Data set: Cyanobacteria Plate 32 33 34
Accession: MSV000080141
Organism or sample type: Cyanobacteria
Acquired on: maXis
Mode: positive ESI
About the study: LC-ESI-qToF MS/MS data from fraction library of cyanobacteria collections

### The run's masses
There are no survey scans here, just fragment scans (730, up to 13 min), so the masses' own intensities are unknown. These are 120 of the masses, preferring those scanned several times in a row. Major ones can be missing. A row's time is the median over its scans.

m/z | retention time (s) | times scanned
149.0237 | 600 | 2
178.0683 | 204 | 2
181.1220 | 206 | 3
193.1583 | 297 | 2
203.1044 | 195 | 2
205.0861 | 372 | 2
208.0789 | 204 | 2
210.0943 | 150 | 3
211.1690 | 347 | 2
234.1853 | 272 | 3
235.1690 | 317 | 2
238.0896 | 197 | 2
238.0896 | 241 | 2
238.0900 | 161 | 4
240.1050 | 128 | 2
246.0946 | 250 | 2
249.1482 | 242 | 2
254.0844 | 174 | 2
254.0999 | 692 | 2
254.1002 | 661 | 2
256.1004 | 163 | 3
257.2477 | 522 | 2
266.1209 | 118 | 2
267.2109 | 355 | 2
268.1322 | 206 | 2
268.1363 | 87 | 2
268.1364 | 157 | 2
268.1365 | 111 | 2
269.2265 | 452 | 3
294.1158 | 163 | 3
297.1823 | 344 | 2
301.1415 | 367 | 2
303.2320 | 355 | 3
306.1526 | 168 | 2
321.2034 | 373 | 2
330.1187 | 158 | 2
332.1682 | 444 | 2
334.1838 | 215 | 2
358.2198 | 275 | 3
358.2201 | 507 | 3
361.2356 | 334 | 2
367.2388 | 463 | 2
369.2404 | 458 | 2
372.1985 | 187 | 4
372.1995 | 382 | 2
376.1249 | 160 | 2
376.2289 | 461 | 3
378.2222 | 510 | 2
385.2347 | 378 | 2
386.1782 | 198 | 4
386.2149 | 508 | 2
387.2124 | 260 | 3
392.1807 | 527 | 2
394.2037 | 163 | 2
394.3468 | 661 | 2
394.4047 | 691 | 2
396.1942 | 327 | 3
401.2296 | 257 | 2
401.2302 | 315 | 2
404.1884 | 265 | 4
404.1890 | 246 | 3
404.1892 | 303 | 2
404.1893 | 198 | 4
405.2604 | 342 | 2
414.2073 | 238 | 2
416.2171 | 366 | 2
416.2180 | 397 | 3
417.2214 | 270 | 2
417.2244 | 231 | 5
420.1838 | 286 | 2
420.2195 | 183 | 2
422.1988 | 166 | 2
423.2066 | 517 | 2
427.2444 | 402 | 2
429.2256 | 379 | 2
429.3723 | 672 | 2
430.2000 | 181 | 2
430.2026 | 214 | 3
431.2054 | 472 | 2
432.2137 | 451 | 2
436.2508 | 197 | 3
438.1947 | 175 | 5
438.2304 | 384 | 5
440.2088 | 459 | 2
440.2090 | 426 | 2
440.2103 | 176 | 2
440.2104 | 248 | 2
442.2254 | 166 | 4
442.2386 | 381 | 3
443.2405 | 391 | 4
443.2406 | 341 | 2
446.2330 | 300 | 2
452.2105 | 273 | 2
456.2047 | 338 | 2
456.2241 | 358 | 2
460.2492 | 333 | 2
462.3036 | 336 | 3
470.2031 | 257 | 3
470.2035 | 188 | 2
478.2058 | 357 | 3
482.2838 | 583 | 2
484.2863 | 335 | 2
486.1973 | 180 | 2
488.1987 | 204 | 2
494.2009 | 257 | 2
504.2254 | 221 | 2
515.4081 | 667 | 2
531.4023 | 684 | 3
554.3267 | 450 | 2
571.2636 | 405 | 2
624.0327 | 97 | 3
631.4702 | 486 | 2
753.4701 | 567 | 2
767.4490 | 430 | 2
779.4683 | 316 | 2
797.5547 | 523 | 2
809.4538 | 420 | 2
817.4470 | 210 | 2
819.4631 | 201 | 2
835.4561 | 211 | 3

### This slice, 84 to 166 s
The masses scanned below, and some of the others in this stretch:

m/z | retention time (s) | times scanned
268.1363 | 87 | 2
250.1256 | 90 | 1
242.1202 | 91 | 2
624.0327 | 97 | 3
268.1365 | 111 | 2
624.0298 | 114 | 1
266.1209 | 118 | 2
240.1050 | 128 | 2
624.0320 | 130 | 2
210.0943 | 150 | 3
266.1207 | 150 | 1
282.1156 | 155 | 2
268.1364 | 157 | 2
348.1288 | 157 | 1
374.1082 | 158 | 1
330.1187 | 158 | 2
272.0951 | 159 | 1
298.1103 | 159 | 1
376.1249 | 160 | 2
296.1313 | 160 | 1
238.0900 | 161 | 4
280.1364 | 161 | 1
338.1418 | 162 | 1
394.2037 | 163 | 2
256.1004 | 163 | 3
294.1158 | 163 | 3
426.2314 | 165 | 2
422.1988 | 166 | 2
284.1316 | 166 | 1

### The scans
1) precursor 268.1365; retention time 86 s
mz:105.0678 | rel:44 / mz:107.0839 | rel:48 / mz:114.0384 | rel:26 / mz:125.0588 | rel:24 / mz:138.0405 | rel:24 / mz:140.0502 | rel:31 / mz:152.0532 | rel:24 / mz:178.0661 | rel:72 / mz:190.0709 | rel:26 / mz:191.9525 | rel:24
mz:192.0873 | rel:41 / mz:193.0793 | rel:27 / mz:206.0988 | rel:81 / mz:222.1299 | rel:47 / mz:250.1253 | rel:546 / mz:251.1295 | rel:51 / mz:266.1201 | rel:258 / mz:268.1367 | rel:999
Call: Ion C14H22NO2S+, likely [M+H]+ of C14H21NO2S; structure open. This scan alone may not settle the call.
Annotated peaks: m/z 125.0588 C7H9O2+; m/z 140.0502 C10H6N+; m/z 206.0988 C12H16NS+; m/z 222.1299 C13H20NS+; m/z 250.1253 C14H20NOS+; m/z 268.1367 C14H22NO2S+ (precursor)

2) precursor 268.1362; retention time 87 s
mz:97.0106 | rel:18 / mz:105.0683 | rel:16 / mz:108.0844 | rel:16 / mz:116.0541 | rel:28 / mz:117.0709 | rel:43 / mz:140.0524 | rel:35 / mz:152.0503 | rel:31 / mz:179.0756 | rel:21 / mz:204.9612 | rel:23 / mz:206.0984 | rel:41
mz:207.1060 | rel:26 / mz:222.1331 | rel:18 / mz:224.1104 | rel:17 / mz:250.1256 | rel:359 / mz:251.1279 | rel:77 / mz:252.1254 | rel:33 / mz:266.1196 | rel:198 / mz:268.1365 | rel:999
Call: Ion C14H22NO2S+, likely [M+H]+ of C14H21NO2S; structure open. Likely class: Azoles.
Annotated peaks: m/z 97.0106 C5H5S+; m/z 140.0524 C7H10NS+; m/z 206.0984 C12H16NS+; m/z 224.1104 C12H18NOS+; m/z 250.1256 C14H20NOS+; m/z 268.1365 C14H22NO2S+ (precursor)

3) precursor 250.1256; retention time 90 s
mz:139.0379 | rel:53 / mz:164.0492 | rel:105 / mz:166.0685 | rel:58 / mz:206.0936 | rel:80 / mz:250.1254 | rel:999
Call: Ion formula probably C14H20NOS+. This ion alone may not settle the call.

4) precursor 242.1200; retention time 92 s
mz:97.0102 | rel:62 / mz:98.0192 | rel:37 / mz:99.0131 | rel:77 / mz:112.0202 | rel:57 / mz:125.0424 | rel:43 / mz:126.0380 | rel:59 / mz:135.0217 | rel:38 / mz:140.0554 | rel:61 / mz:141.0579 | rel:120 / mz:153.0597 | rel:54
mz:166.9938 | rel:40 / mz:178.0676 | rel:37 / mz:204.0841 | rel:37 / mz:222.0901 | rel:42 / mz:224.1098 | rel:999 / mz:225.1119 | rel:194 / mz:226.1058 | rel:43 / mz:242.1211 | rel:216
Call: Ion C12H20NO2S+, likely [M+H]+ of C12H19NO2S; structure open.
Annotated peaks: m/z 97.0102 C5H5S+; m/z 125.0424 C7H9S+; m/z 126.0380 C6H8NS+; m/z 224.1098 C12H18NOS+; m/z 242.1211 C12H20NO2S+ (precursor)

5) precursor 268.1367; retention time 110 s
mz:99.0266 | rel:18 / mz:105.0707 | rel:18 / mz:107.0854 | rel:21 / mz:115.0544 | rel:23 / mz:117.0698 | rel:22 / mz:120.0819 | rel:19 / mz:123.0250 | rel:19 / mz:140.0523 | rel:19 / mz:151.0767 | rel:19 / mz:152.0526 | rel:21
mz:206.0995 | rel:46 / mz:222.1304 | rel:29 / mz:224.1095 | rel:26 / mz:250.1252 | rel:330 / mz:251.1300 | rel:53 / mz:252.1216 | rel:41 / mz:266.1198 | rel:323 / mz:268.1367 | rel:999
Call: Ion C14H22NO2S+, likely [M+H]+ of C14H21NO2S; structure open.

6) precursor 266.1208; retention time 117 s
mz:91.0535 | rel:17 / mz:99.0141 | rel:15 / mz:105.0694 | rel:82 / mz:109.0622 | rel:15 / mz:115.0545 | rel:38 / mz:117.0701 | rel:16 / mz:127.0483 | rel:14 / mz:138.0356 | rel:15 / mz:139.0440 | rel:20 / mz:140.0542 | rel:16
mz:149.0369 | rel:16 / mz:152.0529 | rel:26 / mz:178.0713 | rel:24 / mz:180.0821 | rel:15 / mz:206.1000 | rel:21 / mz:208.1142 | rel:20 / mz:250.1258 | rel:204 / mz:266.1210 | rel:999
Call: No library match. Tentative formulas, best first: C14H20NO2S+ 0.58. Top candidate: [M+H]+ of C14H19NO2S. Under C14H20NO2S+: assigned product ions: 208.1142 C12H18NS+, 206.1000 C12H16NS+, 117.0701 C9H9+, 115.0545 C9H7+, 105.0694 C8H9+, 91.0535 C7H7+. Precursor loses C2H4O2 to 206.1000.

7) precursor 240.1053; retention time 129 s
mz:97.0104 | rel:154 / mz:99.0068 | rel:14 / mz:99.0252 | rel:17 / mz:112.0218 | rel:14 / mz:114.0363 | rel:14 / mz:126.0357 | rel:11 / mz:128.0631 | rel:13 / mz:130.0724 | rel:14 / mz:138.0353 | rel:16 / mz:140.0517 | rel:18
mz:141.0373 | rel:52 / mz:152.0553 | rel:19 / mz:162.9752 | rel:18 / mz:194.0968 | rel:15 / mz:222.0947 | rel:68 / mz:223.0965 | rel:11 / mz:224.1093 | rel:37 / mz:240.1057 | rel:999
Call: Ion C12H18NO2S+, likely [M+H]+ of C12H17NO2S; structure open.
Annotated peaks: m/z 97.0104 C5H5S+; m/z 99.0252 C5H7S+; m/z 112.0218 C5H6NS+; m/z 114.0363 C5H8NS+; m/z 140.0517 C7H10NS+; m/z 141.0373 C7H9OS+; m/z 222.0947 C12H16NOS+; m/z 240.1057 C12H18NO2S+ (precursor)

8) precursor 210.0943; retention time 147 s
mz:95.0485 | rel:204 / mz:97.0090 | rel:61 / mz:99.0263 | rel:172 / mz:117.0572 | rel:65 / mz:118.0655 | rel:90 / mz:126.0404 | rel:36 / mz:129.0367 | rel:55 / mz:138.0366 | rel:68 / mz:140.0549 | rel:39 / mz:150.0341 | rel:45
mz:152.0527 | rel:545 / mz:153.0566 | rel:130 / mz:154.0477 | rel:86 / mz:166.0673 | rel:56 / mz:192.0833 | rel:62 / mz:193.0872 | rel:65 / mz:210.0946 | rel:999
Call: Ion C11H16NOS+, likely [M+H]+ of C11H15NOS; structure open.
Annotated peaks: m/z 95.0485 C6H7O+; m/z 99.0263 C5H7S+; m/z 117.0572 C8H7N+•; m/z 118.0655 C8H8N+; m/z 129.0367 C6H9OS+; m/z 138.0366 C7H8NS+; m/z 192.0833 C11H14NS+; m/z 210.0946 C11H16NOS+ (precursor)

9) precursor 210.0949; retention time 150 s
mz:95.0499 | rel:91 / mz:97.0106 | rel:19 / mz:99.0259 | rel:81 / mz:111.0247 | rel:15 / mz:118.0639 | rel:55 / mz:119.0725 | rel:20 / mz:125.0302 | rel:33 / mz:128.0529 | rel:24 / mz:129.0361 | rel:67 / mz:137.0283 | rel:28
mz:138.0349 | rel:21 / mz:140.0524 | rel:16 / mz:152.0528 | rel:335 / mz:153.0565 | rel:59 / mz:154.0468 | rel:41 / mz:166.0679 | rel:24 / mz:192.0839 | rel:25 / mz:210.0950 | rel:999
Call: Ion C11H16NOS+, likely [M+H]+ of C11H15NOS; structure open.
Annotated peaks: m/z 95.0499 C6H7O+; m/z 97.0106 C5H5S+; m/z 99.0259 C5H7S+; m/z 128.0529 C6H10NS+; m/z 129.0361 C6H9OS+; m/z 140.0524 C7H10NS+; m/z 192.0839 C11H14NS+; m/z 210.0950 C11H16NOS+ (precursor)

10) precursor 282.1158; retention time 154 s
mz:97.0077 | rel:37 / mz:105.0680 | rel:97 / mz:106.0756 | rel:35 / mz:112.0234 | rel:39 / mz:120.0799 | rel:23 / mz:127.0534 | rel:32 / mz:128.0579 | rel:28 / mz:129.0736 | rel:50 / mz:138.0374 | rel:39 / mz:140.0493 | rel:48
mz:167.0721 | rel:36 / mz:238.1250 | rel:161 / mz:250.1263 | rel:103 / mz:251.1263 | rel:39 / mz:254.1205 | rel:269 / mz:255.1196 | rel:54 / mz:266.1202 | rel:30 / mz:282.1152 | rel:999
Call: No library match. Tentative formulas, best first: C14H20NO3S+ 0.35. Precursor loses CO to 254.1205, CO2 to 238.1250.

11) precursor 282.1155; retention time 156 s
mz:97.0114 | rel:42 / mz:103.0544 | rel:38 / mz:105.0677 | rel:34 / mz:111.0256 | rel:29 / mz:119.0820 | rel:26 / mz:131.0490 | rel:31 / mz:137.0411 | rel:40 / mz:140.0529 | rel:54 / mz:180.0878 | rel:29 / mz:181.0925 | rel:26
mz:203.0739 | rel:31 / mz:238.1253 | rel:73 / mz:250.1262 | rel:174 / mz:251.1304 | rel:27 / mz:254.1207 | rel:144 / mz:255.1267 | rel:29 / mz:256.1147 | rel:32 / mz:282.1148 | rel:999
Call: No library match. Tentative formulas, best first: C14H20NO3S+ 0.69. Top candidate: [M+H]+ of C14H19NO3S. Under C14H20NO3S+: assigned product ions: 254.1207 C13H20NO2S+, 238.1253 C13H20NOS+, 203.0739 C9H15O3S+, 140.0529 C7H10NS+, 137.0411 C8H9S+, 131.0490 C9H7O+, 111.0256 C6H7S+, 103.0544 C8H7+, 97.0114 C5H5S+. Precursor loses CO to 254.1207, CO2 to 238.1253.

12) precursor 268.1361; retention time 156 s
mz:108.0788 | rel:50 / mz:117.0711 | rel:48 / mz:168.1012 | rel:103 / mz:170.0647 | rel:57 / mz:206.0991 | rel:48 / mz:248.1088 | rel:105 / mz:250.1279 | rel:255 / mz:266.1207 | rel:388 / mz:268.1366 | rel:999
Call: Composition C14H22NO2S+; not identified further. This scan alone may not settle the call.

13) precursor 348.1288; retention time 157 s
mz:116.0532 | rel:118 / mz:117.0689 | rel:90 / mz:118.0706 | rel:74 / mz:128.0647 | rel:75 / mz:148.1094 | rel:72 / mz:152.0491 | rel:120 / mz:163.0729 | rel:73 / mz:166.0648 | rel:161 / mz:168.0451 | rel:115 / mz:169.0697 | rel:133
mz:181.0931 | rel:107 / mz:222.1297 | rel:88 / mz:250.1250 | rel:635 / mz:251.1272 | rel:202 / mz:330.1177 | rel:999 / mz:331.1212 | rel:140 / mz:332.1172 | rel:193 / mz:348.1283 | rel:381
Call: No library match. No confident formula. Precursor loses H2O to 330.1177.

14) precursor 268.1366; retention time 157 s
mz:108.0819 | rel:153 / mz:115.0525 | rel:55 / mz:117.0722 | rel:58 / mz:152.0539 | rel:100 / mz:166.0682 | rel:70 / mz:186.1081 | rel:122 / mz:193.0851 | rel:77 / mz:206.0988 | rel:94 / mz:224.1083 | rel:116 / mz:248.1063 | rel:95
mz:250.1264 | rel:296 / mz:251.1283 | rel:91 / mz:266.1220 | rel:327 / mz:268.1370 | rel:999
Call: Ion C14H22NO2S+, likely [M+H]+ of C14H21NO2S; structure open.

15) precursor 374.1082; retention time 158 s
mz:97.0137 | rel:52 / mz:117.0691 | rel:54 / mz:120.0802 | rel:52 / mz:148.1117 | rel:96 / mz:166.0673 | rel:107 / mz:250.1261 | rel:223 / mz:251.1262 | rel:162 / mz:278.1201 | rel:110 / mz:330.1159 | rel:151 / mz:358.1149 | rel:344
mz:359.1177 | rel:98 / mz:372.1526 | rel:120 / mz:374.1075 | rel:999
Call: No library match. No confident formula. Fragments with one fitting formula: 148.1117 C10H14N+, 120.0802 C8H10N+, 117.0691 C9H9+. Commonly read as 120.0802 (phenylalanine immonium), though other structures fit.

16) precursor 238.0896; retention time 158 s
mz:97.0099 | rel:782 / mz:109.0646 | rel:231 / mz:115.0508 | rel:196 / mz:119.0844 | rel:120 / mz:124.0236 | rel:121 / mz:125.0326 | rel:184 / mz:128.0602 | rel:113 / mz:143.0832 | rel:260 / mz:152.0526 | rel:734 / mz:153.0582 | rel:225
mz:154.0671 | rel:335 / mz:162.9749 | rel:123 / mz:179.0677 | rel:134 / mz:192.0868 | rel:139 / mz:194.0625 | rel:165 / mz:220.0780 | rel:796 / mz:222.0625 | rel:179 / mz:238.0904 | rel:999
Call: Composition C12H16NO2S+; not identified further. This scan alone may not settle the call.
Annotated peaks: m/z 97.0099 C5H5S+; m/z 109.0646 C7H9O+; m/z 119.0844 C9H11+; m/z 194.0625 C10H12NOS+; m/z 220.0780 C12H14NOS+; m/z 238.0904 C12H16NO2S+ (precursor)

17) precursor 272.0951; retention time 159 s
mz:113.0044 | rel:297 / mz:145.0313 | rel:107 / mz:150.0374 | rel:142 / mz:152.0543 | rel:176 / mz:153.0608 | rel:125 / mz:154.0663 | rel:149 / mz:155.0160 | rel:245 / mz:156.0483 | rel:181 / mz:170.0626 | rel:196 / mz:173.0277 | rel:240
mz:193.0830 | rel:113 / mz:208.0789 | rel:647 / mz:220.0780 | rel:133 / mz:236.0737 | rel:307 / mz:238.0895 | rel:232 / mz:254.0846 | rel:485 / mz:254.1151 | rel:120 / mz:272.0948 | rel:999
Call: Ion C12H18NO4S+, likely [M+H]+ of C12H17NO4S; structure open.
Annotated peaks: m/z 113.0044 C5H5OS+; m/z 145.0313 C6H9O2S+; m/z 150.0374 C8H8NS+; m/z 155.0160 C7H7O2S+; m/z 156.0483 C7H10NOS+; m/z 170.0626 C8H12NOS+; m/z 173.0277 C7H9O3S+; m/z 208.0789 C11H14NOS+; m/z 236.0737 C12H14NO2S+; m/z 254.0846 C12H16NO3S+; m/z 272.0948 C12H18NO4S+ (precursor)
Candidates for C12H17NO4S [M+H]+, with the chance of each: Nc1cc(CCCC(=O)O)sc1CCCC(=O)O, p=45%; CC(=Cc1csc(C)n1)C(O)CC(O)CC(=O)O, p=4%; something else, p=51%

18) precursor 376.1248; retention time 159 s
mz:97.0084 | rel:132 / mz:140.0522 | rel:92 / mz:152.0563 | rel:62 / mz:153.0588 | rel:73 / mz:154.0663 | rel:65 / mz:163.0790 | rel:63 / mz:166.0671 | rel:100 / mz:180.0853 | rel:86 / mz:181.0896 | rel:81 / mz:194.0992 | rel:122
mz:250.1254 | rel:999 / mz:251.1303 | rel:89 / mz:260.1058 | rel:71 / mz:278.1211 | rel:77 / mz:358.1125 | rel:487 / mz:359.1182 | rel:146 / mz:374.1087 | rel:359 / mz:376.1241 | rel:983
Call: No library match. No confident formula. Precursor loses H2O to 358.1125.

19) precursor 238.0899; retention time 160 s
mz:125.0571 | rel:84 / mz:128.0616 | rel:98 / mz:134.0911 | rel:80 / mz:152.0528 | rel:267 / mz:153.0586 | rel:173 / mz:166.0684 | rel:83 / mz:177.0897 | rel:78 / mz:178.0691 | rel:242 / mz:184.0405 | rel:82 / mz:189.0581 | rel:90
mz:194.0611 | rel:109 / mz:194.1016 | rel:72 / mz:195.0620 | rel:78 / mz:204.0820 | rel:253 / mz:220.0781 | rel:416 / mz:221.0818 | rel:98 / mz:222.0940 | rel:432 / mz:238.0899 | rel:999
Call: Ion formula probably C12H16NO2S+.

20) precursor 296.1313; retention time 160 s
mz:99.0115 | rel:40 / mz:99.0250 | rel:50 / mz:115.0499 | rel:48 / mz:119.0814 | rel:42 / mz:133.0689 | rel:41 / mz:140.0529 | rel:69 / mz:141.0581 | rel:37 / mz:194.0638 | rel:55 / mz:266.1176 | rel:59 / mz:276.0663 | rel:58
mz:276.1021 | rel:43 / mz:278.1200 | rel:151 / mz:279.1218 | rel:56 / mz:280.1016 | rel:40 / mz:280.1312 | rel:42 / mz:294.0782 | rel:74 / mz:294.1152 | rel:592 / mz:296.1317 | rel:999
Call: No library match. Tentative formulas, best first: C15H22NO3S+ 0.66. Top candidate: [M+H]+ of C15H21NO3S. Under C15H22NO3S+: assigned product ions: 280.1016 C14H18NO3S+, 278.1200 C15H20NO2S+, 194.0638 C10H12NOS+, 140.0529 C7H10NS+, 133.0689 C6H13OS+. Precursor loses H2O to 278.1200.

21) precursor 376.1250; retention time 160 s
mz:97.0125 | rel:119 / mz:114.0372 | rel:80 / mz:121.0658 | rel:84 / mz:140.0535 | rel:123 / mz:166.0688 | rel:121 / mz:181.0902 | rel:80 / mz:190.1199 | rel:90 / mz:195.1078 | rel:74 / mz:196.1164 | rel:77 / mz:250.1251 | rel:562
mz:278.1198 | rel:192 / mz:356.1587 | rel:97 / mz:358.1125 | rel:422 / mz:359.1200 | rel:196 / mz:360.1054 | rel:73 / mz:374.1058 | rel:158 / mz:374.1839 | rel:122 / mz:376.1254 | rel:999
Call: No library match. Tentative formulas, best first: C16H26NO5S2+ 0.16. Precursor loses H2O to 358.1125. Fragments with one fitting formula: 121.0658 C8H9O+.

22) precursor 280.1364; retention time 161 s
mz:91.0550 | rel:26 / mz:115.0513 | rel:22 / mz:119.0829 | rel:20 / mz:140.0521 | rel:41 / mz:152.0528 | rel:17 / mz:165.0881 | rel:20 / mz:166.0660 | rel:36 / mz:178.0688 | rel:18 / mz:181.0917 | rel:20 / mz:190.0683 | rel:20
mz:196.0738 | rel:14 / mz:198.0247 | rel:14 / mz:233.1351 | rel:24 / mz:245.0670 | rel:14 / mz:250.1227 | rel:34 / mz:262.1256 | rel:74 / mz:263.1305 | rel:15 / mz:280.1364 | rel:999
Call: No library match. Tentative formulas, best first: C15H22NO2S+ 0.82. Top candidate: [M+H]+ of C15H21NO2S. Under C15H22NO2S+: assigned product ions: 262.1256 C15H20NOS+, 190.0683 C11H12NS+, 178.0688 C10H12NS+, 140.0521 C7H10NS+, 91.0550 C7H7+. Precursor loses H2O to 262.1256.

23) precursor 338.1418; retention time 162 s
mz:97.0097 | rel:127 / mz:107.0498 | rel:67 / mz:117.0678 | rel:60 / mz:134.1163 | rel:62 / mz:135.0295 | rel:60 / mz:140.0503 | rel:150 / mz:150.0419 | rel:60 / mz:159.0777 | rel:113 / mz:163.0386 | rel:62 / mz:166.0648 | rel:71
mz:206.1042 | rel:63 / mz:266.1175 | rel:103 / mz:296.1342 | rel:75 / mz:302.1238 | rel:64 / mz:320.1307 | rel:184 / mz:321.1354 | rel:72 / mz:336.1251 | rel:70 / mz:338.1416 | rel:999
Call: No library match. No confident formula. Precursor loses H2O to 320.1307. Fragments with one fitting formula: 107.0498 C7H7O+.

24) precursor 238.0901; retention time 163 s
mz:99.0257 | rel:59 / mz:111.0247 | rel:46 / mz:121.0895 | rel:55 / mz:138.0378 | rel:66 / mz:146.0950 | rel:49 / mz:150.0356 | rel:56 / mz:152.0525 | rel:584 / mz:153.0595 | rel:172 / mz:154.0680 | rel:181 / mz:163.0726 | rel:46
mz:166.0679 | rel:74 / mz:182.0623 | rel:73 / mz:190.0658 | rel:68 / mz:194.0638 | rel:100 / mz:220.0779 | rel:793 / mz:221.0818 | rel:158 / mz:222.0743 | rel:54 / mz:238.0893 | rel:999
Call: Composition C12H16NO2S+; not identified further.
Annotated peaks: m/z 99.0257 C5H7S+; m/z 138.0378 C7H8NS+; m/z 154.0680 C8H12NS+; m/z 182.0623 C9H12NOS+; m/z 194.0638 C10H12NOS+; m/z 220.0779 C12H14NOS+; m/z 238.0893 C12H16NO2S+ (precursor)

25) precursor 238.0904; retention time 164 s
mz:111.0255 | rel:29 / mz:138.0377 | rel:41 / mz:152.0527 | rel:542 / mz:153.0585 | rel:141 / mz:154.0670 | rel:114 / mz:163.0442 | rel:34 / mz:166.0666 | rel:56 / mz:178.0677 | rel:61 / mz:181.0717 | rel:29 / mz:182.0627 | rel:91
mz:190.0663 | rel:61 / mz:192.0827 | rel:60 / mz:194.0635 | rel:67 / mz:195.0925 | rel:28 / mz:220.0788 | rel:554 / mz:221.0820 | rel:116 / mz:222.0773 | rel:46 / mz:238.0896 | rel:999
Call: Composition C12H16NO2S+; not identified further.
Annotated peaks: m/z 111.0255 C6H7S+; m/z 138.0377 C7H8NS+; m/z 178.0677 C10H12NS+; m/z 182.0627 C9H12NOS+; m/z 194.0635 C10H12NOS+; m/z 220.0788 C12H14NOS+; m/z 238.0896 C12H16NO2S+ (precursor)

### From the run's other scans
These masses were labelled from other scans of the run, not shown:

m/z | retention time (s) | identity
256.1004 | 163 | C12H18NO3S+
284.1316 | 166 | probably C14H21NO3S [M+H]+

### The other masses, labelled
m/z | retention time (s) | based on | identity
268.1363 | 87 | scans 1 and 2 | probably C14H21NO2S [M+H]+
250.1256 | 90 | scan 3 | tentatively C14H20NOS+
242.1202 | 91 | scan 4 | probably C12H19NO2S [M+H]+
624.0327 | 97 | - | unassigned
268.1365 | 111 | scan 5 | probably C14H21NO2S [M+H]+
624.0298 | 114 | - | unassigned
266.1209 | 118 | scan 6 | unassigned
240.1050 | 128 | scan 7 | probably C12H17NO2S [M+H]+
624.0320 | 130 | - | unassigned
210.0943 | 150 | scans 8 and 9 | probably C11H15NOS [M+H]+
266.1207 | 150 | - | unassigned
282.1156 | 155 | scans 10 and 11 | unassigned
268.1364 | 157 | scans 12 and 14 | probably C14H21NO2S [M+H]+
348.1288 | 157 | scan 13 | unassigned
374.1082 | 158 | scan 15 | unassigned
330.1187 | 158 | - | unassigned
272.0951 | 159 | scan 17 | probably C12H17NO4S [M+H]+
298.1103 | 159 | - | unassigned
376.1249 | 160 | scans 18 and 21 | unassigned
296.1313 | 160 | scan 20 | unassigned
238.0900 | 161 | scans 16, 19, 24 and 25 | probably C12H16NO2S+
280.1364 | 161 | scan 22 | unassigned
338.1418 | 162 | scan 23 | unassigned
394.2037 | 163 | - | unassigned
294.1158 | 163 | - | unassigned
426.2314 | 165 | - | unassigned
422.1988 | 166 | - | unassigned